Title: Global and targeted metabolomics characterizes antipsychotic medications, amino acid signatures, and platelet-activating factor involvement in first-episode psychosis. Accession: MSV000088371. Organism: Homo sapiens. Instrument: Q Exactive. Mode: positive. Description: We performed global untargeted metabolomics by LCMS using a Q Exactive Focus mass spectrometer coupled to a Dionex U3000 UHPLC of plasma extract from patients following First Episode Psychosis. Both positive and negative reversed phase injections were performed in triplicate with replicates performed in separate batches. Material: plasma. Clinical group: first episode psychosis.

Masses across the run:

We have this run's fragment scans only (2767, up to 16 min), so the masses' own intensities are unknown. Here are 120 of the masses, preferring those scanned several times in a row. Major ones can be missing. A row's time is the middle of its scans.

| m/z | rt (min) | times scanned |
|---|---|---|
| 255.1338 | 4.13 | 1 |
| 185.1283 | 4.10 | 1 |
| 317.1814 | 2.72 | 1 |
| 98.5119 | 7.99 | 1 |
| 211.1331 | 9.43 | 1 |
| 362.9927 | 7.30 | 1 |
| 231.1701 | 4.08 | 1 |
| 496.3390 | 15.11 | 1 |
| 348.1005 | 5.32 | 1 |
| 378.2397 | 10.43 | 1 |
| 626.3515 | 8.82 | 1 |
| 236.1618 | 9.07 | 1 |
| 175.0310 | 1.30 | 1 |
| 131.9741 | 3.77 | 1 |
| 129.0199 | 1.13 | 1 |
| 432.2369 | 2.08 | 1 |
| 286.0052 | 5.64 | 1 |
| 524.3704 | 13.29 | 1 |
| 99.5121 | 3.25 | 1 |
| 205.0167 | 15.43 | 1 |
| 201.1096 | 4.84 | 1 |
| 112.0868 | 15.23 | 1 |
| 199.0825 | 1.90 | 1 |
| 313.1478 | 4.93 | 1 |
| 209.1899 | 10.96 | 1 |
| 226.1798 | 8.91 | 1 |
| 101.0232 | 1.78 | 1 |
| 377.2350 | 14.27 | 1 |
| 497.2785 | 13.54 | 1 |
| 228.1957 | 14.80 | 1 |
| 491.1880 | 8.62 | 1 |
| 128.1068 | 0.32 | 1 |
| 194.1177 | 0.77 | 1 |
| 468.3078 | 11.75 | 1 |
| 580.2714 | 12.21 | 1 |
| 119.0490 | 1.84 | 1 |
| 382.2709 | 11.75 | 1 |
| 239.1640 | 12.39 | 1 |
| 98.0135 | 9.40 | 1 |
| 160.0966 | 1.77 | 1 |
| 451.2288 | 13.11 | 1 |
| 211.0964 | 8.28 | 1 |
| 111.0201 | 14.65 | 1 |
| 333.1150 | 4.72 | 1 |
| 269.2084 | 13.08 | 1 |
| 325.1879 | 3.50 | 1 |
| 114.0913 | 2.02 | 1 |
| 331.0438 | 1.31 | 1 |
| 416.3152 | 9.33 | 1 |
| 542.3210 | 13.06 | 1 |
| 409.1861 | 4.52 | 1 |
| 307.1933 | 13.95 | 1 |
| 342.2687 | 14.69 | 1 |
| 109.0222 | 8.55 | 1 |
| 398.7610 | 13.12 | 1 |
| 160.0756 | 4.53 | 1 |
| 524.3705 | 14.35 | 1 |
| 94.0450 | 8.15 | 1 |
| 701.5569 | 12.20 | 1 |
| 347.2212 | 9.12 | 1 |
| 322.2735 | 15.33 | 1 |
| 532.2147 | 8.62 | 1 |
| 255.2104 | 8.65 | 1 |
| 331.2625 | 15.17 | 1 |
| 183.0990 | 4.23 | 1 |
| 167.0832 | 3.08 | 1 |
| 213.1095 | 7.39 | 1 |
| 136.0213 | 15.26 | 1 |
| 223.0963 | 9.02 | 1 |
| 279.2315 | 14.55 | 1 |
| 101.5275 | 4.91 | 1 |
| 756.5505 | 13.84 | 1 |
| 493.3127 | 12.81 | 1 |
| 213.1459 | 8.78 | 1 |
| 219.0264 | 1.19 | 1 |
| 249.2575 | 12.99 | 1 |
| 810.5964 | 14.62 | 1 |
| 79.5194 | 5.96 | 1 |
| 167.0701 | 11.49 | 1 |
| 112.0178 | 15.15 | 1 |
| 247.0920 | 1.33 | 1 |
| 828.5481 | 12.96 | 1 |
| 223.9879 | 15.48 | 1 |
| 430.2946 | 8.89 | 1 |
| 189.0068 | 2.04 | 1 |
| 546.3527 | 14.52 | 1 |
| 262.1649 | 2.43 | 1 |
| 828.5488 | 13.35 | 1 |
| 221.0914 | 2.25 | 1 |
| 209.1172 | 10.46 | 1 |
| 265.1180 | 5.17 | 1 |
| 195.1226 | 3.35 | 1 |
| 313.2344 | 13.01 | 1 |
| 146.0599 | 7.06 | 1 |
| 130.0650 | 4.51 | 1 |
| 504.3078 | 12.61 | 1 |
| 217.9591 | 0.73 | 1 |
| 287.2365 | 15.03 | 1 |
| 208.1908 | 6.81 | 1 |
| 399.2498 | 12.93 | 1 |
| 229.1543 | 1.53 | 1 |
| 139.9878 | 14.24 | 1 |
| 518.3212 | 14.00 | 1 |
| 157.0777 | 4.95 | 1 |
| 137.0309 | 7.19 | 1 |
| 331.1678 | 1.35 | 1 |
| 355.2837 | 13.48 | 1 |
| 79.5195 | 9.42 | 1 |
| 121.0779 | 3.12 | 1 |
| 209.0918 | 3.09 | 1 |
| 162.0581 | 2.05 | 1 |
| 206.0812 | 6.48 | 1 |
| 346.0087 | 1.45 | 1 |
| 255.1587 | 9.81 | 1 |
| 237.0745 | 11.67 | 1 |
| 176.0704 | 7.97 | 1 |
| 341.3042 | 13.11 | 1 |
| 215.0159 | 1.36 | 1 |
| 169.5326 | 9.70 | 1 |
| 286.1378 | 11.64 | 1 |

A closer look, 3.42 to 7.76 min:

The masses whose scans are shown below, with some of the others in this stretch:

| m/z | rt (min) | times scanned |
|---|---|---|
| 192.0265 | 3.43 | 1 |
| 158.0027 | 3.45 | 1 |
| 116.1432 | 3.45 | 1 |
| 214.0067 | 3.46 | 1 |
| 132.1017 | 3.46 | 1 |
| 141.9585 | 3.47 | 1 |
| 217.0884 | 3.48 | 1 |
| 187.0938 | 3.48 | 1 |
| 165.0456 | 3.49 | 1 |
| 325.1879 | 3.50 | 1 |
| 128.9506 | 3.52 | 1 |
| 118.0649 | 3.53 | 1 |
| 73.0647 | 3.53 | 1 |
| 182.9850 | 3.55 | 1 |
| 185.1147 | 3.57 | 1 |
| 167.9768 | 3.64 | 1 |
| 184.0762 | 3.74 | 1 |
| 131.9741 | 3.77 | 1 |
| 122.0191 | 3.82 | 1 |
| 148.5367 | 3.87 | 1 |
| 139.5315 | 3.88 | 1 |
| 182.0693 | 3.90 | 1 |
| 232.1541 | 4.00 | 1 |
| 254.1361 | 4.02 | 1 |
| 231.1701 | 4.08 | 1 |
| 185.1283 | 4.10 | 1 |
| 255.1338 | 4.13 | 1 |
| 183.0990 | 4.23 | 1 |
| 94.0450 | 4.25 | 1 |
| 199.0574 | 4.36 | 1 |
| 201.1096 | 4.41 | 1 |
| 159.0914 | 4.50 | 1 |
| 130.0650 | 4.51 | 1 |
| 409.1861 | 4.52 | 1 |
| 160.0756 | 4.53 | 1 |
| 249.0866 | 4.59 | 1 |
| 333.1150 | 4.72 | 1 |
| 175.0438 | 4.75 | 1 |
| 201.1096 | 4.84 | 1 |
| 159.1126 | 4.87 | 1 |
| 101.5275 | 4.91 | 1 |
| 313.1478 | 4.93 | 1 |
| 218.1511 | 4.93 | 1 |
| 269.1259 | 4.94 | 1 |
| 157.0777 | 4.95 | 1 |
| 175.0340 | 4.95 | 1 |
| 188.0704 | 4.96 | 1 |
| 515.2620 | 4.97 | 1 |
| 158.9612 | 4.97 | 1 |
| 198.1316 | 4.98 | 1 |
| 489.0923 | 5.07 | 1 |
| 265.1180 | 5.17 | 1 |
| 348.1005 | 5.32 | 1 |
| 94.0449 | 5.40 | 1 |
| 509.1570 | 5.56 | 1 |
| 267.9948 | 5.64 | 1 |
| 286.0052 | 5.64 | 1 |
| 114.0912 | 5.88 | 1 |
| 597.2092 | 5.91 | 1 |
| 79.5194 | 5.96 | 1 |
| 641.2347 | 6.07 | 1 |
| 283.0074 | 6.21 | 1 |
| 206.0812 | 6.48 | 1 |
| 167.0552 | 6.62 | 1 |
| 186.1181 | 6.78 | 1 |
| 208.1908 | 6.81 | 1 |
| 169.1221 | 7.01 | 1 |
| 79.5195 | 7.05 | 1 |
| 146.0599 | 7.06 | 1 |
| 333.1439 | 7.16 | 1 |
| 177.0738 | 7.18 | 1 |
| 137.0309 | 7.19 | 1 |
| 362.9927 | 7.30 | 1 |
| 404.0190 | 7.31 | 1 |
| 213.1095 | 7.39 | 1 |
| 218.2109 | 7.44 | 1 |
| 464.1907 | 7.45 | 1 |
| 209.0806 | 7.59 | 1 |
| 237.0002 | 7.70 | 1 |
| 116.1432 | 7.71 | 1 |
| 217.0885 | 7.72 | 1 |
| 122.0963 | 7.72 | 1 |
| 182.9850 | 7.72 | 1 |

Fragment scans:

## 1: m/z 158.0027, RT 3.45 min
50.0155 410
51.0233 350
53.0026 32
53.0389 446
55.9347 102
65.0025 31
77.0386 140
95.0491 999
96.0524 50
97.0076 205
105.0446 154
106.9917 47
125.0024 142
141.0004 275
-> Unknown.

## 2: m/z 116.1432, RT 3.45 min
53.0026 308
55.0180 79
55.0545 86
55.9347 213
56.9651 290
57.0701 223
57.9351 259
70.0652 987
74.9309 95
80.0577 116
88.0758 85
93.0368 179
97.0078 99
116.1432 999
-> Mass differences fit C3H9N to 57.0701. Fragments with one fitting formula: 57.0701 C4H9+.

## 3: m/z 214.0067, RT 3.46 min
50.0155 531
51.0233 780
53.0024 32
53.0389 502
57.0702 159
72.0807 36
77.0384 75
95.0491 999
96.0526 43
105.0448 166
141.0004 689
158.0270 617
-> No annotation.

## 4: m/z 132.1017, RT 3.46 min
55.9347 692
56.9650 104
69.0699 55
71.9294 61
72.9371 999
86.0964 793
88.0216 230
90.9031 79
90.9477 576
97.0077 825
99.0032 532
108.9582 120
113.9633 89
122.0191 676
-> Composition C6H14NO2+; not identified further. Much of the strong signal is not assigned to this ion.

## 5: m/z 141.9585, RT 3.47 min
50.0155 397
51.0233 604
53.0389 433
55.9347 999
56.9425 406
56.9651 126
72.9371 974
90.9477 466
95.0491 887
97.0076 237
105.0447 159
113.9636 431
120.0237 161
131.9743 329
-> Likely iron adduct ion: FeC3H4NO2+. Confidence 0.97.

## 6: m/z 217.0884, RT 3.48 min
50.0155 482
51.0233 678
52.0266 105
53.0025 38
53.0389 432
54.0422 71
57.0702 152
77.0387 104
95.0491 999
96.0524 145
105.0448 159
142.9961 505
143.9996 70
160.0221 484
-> Fragments with one fitting formula: 95.0491 C6H7O+, 57.0702 C4H9+, 53.0389 C4H5+, 51.0233 C4H3+.

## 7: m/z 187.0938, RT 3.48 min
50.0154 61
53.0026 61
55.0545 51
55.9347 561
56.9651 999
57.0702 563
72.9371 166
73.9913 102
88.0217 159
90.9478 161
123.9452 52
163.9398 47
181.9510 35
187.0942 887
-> Fragments with one fitting formula: 57.0702 C4H9+.

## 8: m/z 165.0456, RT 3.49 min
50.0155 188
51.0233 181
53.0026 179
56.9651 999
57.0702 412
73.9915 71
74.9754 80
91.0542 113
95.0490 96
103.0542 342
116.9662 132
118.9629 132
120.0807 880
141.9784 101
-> Fragments with one fitting formula: 103.0542 C8H7+, 91.0542 C7H7+, 51.0233 C4H3+.

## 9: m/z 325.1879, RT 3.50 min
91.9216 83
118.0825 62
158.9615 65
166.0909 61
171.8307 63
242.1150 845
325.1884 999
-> Best ion formula, uncertain: C18H26N2NaO2+. Confidence 0.50.
Peak formulas, by exact mass:
325.1884 = precursor
242.1150 = C13H17NNaO2+ loss of C5H9N

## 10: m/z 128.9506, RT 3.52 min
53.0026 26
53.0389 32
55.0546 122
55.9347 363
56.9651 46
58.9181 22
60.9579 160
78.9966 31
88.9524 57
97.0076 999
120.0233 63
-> Likely iron adduct ion: FeC2H3NO2+. Confidence 0.97.

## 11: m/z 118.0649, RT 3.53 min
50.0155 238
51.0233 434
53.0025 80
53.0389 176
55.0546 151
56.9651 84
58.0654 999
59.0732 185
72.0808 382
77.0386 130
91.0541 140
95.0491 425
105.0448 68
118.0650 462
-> Composition C8H8N+; not identified further.

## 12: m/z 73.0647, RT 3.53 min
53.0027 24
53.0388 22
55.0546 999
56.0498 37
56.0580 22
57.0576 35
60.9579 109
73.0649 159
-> C4H9O+; most likely C4H8O as [M+H]+. No structure assigned. Confidence 0.95.
Structure candidates for C4H8O [M+H]+, most likely first:
Tetrahydrofuran, C1CCOC1, p=34%
Butanone, CCC(C)=O, p=8%
2-methylpropanal, CC(C)C=O, p=6%
Cyclobutanol, OC1CCC1, p=3%
something else, p=49%
Peak formulas, by exact mass:
73.0649 = precursor
55.0546 = C4H7+ loss of H2O

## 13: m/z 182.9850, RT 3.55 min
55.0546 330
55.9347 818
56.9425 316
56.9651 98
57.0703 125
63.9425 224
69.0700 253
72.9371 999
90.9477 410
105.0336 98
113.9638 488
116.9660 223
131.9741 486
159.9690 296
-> Likely inorganic or metal-containing ion. Confidence 0.80.

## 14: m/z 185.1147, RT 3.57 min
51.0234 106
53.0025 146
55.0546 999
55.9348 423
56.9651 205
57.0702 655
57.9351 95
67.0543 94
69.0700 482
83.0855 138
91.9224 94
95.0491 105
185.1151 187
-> Fragments with one fitting formula: 57.0702 C4H9+. Candidate ion formulas, none certain: C8H18NaO3+ 0.10.

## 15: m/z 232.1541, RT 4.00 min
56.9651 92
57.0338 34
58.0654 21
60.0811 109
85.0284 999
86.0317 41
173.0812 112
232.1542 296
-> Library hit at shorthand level: CAR 4:0 | C11H21NO4 | [M+H]+.
Peak formulas, by exact mass:
232.1542 = precursor
173.0812 = C8H13O4+ loss of C3H9N
85.0284 = C4H5O2+ loss of C7H17NO2
60.0811 = C3H10N+ loss of C8H12O4

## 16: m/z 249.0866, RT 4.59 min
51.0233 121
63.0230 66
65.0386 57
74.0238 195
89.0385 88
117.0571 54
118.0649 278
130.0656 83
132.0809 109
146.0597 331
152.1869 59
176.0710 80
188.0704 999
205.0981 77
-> C12H13N2O4+; most likely C12H12N2O4 as [M+H]+. No structure assigned. Confidence 0.99.
Peak formulas, by exact mass:
205.0981 = C11H13N2O2+ loss of CO2
188.0704 = C11H10NO2+ loss of CH3NO2
176.0710 = C10H10NO2+ loss of C2H3NO2
146.0597 = C9H8NO+ loss of C3H5NO3
132.0809 = C9H10N+ loss of C3H3NO4
130.0656 = C9H8N+ loss of C3H5NO4
118.0649 = C8H8N+ loss of C4H5NO4
89.0385 = C7H5+ loss of C5H8N2O4
74.0238 = C2H4NO2+ loss of C10H9NO2
65.0386 = C5H5+ loss of C7H8N2O4
63.0230 = C5H3+ loss of C7H10N2O4
51.0233 = C4H3+ loss of C8H10N2O4

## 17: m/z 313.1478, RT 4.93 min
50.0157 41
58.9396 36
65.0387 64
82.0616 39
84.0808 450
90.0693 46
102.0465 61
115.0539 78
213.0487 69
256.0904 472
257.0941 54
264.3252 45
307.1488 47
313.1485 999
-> [M+H]+ of C17H20N4S; best candidate, uncertain: olanzapine, Cc1cc2c(s1)Nc1ccccc1N=C2N1CCN(C)CC1. Confidence 0.67. Likely class: Benzodiazepines.
Structure candidates for C17H20N4S [M+H]+, most likely first:
olanzapine, Cc1cc2c(s1)Nc1ccccc1N=C2N1CCN(C)CC1, p=67%
CN1CCN(C2=Nc3ccccc3N(C)c3cscc32)CC1, p=11%
something else, p=22%
Peak formulas, by exact mass:
313.1485 = precursor
256.0904 = C14H14N3S+ loss of C3H7N
213.0487 = C12H9N2S+ loss of C5H12N2
115.0539 = C9H7+ loss of C8H14N4S
102.0465 = C8H6+•
84.0808 = C5H10N+
65.0387 = C5H5+

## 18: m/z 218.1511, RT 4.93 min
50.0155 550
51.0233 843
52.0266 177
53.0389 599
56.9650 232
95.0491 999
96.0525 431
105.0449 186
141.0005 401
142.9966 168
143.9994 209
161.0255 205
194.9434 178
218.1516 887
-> C12H21NNaO+; most likely C12H21NO as [M+Na]+. No structure assigned. Another ion of the same compound would help confirm this. Confidence 0.75.
Peak formulas, by exact mass:
218.1516 = precursor
95.0491 = C6H7O+ loss of C6H14NNa
53.0389 = C4H5+ loss of C8H16NNaO
51.0233 = C4H3+ loss of C8H18NNaO
50.0155 = C4H2+•

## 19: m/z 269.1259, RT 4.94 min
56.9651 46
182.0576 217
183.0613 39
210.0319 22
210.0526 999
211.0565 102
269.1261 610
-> Likely Hypaphorine, C[N+](C)(C)C(Cc1c[nH]c2ccccc12)C(=O)O (C14H18N2O2, [M+Na]+). Confidence 0.81.
Structure candidates, most likely first:
Hypaphorine, C[N+](C)(C)C(Cc1c[nH]c2ccccc12)C(=O)O as [M+Na]+, p=81%
3-(1H-indol-3-yl)-2-(propylamino)propanoic acid, CCCNC(Cc1c[nH]c2ccccc12)C(=O)O as [M+Na]+, p=7%
something else, p=12%
Peak formulas, by exact mass:
269.1261 = precursor
210.0526 = C11H9NNaO2+ loss of C3H9N
182.0576 = C10H9NNaO+ loss of C4H9NO

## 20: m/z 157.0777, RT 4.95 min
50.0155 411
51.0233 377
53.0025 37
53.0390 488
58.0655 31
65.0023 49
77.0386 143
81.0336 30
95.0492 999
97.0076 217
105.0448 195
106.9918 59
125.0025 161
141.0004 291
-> Fragments with one fitting formula: 105.0448 C6H5N2+, 77.0386 C6H5+, 53.0390 C4H5+, 51.0233 C4H3+.

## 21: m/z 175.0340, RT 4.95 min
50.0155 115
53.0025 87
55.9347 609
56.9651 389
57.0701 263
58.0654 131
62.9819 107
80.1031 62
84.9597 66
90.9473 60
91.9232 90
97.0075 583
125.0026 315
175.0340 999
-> No annotation.

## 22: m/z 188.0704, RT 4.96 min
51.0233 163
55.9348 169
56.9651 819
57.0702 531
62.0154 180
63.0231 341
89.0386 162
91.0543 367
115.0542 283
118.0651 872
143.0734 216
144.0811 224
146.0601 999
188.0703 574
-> Best ion formula, uncertain: C11H10NO2+. Confidence 0.52.
Peak formulas, by exact mass:
188.0703 = precursor
146.0601 = C9H8NO+ loss of C2H2O
144.0811 = C10H10N+ loss of CO2
143.0734 = C10H9N+•
118.0651 = C8H8N+ loss of C3H2O2
115.0542 = C9H7+ loss of C2H3NO2
91.0543 = C7H7+ loss of C4H3NO2
89.0386 = C7H5+ loss of C4H5NO2
63.0231 = C5H3+ loss of C6H7NO2
51.0233 = C4H3+ loss of C7H7NO2

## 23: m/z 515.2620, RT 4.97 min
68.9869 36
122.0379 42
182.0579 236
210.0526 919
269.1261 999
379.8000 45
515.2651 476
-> Appears at about the same time as scan 19, and together they fit one molecule, C14H18N2O2, as [M+Na]+ there and [2M+Na]+ here. So this ion is probably C28H36N4NaO4+.
Peak formulas, by exact mass:
515.2651 = precursor
269.1261 = C14H18N2NaO2+
210.0526 = C11H9NNaO2+
182.0579 = C10H9NNaO+

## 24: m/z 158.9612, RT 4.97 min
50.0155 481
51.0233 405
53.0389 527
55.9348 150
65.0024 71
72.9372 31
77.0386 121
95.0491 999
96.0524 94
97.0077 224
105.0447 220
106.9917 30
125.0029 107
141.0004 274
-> Likely iron adduct ion: FeC3H5NO3+. A better scan would help confirm this. Confidence 0.95.

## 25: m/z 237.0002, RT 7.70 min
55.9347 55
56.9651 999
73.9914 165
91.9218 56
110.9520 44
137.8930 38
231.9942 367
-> Likely calcium adduct ion: CaC8H9N2O2S+. Confidence 0.56.

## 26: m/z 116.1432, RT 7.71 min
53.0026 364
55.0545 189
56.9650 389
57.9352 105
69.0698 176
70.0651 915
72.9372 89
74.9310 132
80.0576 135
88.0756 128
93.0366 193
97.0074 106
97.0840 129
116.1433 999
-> Composition C7H18N+; not identified further. A better scan would help confirm this.

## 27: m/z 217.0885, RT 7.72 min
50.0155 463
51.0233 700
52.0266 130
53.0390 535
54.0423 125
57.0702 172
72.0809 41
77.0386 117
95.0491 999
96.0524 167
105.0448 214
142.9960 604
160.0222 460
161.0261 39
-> Fragments with one fitting formula: 95.0491 C6H7O+, 57.0702 C4H9+, 53.0390 C4H5+, 51.0233 C4H3+.

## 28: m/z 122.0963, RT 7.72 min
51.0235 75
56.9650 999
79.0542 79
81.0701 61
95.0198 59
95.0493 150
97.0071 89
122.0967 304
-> Best ion formula, uncertain: C8H12N+. A better scan would help confirm this. Much of the strong signal is not assigned to this ion.

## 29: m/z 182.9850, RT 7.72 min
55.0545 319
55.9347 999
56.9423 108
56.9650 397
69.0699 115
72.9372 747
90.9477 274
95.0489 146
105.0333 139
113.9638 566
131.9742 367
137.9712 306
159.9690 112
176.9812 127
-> Likely inorganic or metal-containing ion. Confidence 0.80.

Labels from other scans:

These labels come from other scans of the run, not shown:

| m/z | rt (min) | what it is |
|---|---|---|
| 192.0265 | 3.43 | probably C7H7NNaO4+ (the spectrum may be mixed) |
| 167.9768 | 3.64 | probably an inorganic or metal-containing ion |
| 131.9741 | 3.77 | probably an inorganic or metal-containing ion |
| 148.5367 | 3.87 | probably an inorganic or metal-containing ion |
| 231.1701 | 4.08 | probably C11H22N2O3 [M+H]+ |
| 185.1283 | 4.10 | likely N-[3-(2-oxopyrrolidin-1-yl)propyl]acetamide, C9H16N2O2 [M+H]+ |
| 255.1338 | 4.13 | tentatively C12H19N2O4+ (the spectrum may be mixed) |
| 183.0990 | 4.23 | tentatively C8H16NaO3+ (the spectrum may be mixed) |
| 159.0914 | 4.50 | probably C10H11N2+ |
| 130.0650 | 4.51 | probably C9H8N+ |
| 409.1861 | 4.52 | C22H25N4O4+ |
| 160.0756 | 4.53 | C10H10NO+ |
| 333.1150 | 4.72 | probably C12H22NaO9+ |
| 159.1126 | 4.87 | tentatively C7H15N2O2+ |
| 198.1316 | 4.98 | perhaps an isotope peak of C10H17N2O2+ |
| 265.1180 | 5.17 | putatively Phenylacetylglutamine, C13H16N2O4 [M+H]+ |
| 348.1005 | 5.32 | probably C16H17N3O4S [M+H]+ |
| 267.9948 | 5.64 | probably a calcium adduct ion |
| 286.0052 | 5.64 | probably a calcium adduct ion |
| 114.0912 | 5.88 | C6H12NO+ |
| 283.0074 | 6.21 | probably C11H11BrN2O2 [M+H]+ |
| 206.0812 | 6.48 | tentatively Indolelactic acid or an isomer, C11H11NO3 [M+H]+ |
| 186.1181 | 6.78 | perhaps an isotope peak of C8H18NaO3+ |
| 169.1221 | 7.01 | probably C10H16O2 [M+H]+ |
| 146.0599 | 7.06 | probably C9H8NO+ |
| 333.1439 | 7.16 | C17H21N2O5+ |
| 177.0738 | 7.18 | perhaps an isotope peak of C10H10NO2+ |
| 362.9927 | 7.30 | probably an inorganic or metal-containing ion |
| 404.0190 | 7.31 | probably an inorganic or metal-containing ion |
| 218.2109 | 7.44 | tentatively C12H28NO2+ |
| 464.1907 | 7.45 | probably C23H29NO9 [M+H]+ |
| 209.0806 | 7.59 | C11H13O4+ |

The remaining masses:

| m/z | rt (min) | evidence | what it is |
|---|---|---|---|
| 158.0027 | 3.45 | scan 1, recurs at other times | unknown (perhaps background, or a peak's tail) |
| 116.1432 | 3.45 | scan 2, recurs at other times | unknown (perhaps background, or a peak's tail) |
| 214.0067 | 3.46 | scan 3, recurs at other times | unknown (perhaps background, or a peak's tail) |
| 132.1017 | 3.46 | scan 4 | probably C6H14NO2+ (the spectrum may be mixed) |
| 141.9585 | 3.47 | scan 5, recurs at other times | probably an iron adduct ion (perhaps background, or a peak's tail) |
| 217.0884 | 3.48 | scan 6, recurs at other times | unknown (perhaps background, or a peak's tail) |
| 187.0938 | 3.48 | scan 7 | unknown |
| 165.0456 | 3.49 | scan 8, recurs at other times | unknown (perhaps background, or a peak's tail) |
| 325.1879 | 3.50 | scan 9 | tentatively C18H26N2NaO2+ |
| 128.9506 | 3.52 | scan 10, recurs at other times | probably an iron adduct ion (perhaps background, or a peak's tail) |
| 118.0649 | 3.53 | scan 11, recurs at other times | probably C8H8N+ (perhaps background, or a peak's tail) |
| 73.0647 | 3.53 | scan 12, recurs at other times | probably C4H8O [M+H]+ (perhaps background, or a peak's tail) |
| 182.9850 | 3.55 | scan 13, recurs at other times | probably an inorganic or metal-containing ion (perhaps background, or a peak's tail) |
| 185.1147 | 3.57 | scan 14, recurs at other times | unknown (perhaps background, or a peak's tail) |
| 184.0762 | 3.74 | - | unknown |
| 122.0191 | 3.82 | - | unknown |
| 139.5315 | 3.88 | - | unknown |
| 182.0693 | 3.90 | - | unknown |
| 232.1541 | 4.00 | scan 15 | putatively CAR 4:0, C11H21NO4 [M+H]+ |
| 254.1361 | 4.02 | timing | probably [M+Na]+ of the molecule that gives 232.1541 (putatively CAR 4:0) |
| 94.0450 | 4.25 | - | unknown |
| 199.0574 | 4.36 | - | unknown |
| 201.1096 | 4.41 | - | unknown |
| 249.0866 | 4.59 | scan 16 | probably C12H12N2O4 [M+H]+ |
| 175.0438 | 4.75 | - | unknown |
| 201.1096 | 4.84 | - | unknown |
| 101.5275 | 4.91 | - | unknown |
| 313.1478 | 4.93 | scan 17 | tentatively olanzapine, C17H20N4S [M+H]+ |
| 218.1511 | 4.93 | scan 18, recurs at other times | probably C12H21NO [M+Na]+ (perhaps background, or a peak's tail) |
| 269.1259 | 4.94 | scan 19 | likely Hypaphorine, C14H18N2O2 [M+Na]+ |
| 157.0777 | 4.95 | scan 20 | unknown |
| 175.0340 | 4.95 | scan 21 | unknown |
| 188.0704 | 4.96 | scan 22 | tentatively C11H10NO2+ |
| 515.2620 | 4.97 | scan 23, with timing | probably [2M+Na]+ of the molecule that gives 269.1259 (likely Hypaphorine) |
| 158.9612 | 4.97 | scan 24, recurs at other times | probably an iron adduct ion (perhaps background, or a peak's tail) |
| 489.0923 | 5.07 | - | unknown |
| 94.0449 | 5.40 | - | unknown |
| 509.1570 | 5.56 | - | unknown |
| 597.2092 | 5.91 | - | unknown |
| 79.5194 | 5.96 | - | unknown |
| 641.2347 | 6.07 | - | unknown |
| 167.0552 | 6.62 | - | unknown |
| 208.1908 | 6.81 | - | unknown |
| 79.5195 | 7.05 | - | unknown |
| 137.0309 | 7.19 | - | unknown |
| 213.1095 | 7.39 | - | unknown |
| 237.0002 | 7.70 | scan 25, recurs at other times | probably a calcium adduct ion (perhaps background, or a peak's tail) |
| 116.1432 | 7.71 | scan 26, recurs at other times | probably C7H18N+ (perhaps background, or a peak's tail) |
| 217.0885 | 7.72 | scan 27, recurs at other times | unknown (perhaps background, or a peak's tail) |
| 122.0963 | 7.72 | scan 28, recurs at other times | tentatively C8H12N+ (the spectrum may be mixed) (perhaps background, or a peak's tail) |
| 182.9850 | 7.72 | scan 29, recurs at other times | probably an inorganic or metal-containing ion (perhaps background, or a peak's tail) |

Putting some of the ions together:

- At 4.00 min, 2 masses probably come from one molecule, putatively CAR 4:0 (C11H21NO4): 232.1541 [M+H]+ and 254.1361 [M+Na]+.
- At 4.94 min, 2 masses probably come from one molecule, likely Hypaphorine (C14H18N2O2): 269.1259 [M+Na]+ and 515.2620 [2M+Na]+.